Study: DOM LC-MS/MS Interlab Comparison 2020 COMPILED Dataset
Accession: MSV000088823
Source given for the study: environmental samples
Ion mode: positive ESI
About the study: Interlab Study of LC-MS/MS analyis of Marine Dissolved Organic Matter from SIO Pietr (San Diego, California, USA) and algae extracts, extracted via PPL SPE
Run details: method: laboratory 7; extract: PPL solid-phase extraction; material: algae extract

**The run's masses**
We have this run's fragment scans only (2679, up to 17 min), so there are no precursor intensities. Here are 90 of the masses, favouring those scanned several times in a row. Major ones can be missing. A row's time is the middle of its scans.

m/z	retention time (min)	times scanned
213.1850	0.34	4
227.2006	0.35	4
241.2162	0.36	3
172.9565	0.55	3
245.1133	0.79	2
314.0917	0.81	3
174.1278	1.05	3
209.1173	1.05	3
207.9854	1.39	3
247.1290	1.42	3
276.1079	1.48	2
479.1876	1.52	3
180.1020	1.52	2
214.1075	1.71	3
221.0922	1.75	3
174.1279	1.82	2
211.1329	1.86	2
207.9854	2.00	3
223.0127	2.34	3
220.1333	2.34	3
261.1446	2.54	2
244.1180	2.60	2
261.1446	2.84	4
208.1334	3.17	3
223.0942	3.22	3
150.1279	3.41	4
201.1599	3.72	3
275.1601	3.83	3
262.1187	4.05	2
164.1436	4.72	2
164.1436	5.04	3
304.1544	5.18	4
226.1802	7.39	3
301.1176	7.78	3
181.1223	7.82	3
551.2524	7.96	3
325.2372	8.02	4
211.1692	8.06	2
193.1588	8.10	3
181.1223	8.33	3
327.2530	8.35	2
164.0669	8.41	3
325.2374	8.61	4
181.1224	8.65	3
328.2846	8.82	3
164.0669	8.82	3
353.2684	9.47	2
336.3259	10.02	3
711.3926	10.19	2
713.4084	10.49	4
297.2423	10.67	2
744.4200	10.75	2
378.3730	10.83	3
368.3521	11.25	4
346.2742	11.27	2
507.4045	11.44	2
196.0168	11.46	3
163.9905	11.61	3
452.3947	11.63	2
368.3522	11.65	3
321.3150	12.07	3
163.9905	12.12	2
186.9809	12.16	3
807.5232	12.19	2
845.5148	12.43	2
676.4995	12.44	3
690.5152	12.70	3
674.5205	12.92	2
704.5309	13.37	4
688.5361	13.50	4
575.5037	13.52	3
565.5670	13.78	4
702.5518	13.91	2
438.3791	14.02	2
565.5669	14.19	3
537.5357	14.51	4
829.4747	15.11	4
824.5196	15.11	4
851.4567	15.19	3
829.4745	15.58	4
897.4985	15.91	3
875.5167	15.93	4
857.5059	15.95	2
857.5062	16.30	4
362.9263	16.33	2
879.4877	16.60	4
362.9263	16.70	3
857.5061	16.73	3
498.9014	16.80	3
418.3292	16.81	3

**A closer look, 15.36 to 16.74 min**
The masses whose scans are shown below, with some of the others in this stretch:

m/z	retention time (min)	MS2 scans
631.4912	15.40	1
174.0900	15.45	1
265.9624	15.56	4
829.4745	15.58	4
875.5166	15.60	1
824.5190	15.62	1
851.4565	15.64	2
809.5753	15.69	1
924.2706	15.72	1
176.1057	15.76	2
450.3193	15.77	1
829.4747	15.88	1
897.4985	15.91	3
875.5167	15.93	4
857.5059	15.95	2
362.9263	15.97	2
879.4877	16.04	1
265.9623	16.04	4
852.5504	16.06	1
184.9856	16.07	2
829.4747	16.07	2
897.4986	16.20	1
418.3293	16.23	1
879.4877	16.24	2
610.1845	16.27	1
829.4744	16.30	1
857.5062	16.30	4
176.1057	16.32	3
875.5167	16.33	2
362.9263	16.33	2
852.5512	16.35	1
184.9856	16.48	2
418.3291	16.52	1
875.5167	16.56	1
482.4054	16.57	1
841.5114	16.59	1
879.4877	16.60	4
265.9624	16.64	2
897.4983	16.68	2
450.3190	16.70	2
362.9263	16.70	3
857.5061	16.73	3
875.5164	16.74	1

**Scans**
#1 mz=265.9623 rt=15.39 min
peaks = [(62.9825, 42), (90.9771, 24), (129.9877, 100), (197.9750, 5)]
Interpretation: Likely inorganic or metal-containing ion.

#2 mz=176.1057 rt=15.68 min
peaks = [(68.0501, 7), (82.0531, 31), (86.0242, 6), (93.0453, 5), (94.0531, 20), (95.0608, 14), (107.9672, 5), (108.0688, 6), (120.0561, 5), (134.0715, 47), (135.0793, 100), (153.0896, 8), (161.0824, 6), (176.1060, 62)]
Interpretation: Fragments with one fitting formula: 161.0824 C8H9N4+, 134.0715 C7H8N3+, 120.0561 C6H6N3+, 68.0501 C4H6N+. Formula: undetermined. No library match.

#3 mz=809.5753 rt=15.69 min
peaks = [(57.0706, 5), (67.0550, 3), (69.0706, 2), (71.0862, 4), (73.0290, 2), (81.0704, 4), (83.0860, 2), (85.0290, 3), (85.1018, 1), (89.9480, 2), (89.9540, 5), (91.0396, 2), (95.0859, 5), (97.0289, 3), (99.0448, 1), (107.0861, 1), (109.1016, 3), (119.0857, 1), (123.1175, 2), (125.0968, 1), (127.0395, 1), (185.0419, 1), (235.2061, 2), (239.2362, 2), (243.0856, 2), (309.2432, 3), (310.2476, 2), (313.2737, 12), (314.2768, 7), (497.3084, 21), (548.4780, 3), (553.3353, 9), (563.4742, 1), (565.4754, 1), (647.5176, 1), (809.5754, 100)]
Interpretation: Ion formula probably C44H82NaO11+.
Assigned peaks:
  57.0706 = C4H9+
  67.0550 = C5H7+
  69.0706 = C5H9+
  71.0862 = C5H11+
  73.0290 = C3H5O2+
  81.0704 = C6H9+
  83.0860 = C6H11+
  85.0290 = C4H5O2+
  85.1018 = C6H13+
  91.0396 = C3H7O3+
  95.0859 = C7H11+
  97.0289 = C5H5O2+
  99.0448 = C5H7O2+
  107.0861 = C8H11+
  109.1016 = C8H13+
  119.0857 = C9H11+
  123.1175 = C9H15+
  125.0968 = C8H13O+
  127.0395 = C6H7O3+
  185.0419 = C6H10NaO5+
  235.2061 = C16H27O+
  309.2432 = C19H33O3+
  313.2737 = C19H37O3+
  497.3084 = C25H46NaO8+
  553.3353 = C28H50NaO9+
  809.5754 = precursor

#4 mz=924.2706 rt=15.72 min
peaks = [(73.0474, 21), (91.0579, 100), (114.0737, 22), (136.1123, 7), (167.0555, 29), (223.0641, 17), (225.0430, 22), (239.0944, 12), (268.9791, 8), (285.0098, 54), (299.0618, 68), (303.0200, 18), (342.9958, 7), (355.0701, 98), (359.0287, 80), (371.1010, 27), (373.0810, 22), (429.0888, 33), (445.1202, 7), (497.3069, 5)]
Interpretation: Likely siloxane background ion.

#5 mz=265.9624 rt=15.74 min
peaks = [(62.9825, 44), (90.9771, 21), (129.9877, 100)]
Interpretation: Likely inorganic or metal-containing ion.

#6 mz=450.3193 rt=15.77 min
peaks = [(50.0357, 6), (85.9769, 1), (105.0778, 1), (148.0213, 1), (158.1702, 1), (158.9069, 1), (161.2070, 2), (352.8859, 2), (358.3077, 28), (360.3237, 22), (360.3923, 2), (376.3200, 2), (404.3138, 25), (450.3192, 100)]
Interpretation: Ion formula probably C24H45NNaO5+.
Assigned peaks:
  148.0213 = C2H7NNaO5+
  360.3237 = C22H43NNaO+ (C2H2O4 lost)
  376.3200 = C22H43NNaO2+ (C2H2O3 lost)
  404.3138 = C23H43NNaO3+ (CH2O2 lost)
  450.3192 = precursor

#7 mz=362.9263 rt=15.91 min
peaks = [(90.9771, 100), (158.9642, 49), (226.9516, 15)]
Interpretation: Likely salt cluster ion.

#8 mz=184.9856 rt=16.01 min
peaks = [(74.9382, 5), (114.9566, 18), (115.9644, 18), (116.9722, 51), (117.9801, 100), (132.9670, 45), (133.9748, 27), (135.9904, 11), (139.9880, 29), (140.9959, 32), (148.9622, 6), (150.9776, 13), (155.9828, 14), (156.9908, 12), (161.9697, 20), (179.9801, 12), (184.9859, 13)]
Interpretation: Likely inorganic or metal-containing ion.

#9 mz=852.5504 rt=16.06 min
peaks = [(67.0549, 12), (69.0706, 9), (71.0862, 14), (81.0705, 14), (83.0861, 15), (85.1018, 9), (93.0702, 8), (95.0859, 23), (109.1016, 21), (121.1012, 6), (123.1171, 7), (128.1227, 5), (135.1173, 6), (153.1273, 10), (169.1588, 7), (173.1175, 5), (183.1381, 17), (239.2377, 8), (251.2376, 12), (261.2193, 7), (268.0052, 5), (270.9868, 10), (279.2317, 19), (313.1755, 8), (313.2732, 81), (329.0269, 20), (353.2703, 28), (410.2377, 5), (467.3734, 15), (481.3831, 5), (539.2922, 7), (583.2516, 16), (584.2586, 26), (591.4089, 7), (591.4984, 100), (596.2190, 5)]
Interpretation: Fragments with one fitting formula: 173.1175 C9H17O3+, 169.1588 C11H21O+, 153.1273 C10H17O+, 135.1173 C10H15+, 123.1171 C9H15+, 121.1012 C9H13+, 109.1016 C8H13+, 95.0859 C7H11+, 93.0702 C7H9+, 85.1018 C6H13+, 83.0861 C6H11+, 81.0705 C6H9+, 71.0862 C5H11+, 67.0549 C5H7+. Formula: undetermined. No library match.

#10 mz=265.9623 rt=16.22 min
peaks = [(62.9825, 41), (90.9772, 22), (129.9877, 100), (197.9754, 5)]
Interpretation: Likely inorganic or metal-containing ion.

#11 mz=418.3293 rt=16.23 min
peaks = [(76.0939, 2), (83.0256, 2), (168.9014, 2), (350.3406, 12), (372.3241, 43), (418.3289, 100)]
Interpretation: Ion formula probably C24H45NNaO3+.
Assigned peaks:
  372.3241 = C23H43NNaO+ (CH2O2 lost)
  418.3289 = precursor

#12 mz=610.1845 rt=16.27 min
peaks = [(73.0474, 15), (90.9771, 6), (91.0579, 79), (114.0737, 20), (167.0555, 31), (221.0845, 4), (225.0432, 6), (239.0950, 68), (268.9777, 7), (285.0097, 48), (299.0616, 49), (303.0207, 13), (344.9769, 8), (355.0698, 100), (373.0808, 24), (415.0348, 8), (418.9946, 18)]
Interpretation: Likely siloxane background ion.

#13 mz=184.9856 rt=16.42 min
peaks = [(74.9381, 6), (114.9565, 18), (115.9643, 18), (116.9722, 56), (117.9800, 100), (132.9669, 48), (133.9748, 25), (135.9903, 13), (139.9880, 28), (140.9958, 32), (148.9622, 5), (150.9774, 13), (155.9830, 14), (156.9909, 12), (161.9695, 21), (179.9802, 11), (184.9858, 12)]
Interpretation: Likely inorganic or metal-containing ion.

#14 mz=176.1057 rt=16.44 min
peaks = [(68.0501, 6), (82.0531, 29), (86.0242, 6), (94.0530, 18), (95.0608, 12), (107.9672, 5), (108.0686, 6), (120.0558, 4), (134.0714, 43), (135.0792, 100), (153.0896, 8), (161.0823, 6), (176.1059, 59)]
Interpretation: Fragments with one fitting formula: 161.0823 C8H9N4+, 134.0714 C7H8N3+, 68.0501 C4H6N+. Formula: undetermined. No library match.

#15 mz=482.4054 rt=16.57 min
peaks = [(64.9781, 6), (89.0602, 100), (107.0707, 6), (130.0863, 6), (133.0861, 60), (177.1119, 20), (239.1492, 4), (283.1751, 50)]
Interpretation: Ion C25H56NO7+, likely [M+NH4]+ of C25H52O7; structure open. Likely class: Organooxygen compounds.
Assigned peaks:
  107.0707 = C4H11O3+
  239.1492 = C10H23O6+
  283.1751 = C12H27O7+
Candidates for C25H52O7 [M+NH4]+, with the chance of each:
  CCCCCCCCCCCCCOCCOCCOCCOCCOCCOCCO (0.27)
  CCCCCCCCCCCC(C)OCCOCCOCCOCCOCCOCCO (in silico) (0.08)
  other (0.65)

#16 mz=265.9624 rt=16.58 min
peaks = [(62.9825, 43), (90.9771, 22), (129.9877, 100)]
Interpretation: Likely inorganic or metal-containing ion.

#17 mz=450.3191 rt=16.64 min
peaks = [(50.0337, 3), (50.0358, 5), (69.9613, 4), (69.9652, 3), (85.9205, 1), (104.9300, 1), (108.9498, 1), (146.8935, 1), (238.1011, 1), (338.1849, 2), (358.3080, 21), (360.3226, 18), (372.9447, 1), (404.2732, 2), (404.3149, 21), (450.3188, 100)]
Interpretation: Neutral losses: CH2O2 to 404.3149. Formula: undetermined. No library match.

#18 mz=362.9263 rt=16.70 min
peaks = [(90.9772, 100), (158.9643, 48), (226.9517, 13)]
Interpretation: Likely salt cluster ion.

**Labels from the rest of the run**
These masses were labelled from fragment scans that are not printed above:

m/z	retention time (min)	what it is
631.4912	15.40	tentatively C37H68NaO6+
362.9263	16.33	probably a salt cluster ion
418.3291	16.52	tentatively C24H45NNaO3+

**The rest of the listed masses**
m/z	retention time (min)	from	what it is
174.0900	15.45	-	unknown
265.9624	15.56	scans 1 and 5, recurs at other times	probably an inorganic or metal-containing ion (perhaps background, or a peak's tail)
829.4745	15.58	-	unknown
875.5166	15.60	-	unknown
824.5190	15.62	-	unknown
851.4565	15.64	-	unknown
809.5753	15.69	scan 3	tentatively C44H82NaO11+
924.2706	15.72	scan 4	probably a siloxane background ion
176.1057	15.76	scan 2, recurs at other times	unknown (perhaps background, or a peak's tail)
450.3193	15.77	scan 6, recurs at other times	tentatively C24H45NNaO5+ (perhaps background, or a peak's tail)
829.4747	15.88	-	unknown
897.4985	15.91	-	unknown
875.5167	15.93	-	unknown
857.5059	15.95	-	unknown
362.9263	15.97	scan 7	probably a salt cluster ion
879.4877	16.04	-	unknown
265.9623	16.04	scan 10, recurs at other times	probably an inorganic or metal-containing ion (perhaps background, or a peak's tail)
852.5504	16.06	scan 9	unknown
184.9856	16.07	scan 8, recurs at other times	probably an inorganic or metal-containing ion (perhaps background, or a peak's tail)
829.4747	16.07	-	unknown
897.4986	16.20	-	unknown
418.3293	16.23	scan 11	tentatively C24H45NNaO3+
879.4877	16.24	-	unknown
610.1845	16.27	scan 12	probably a siloxane background ion
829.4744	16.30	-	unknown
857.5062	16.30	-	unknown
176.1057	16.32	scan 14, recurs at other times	unknown (perhaps background, or a peak's tail)
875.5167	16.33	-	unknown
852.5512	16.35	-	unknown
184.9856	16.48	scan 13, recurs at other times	probably an inorganic or metal-containing ion (perhaps background, or a peak's tail)
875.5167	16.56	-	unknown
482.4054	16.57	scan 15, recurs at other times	probably C25H52O7 [M+NH4]+ (perhaps background, or a peak's tail)
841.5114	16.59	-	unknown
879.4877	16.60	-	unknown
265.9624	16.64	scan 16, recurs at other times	probably an inorganic or metal-containing ion (perhaps background, or a peak's tail)
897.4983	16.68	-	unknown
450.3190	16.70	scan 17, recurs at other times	unknown (perhaps background, or a peak's tail)
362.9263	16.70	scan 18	probably a salt cluster ion
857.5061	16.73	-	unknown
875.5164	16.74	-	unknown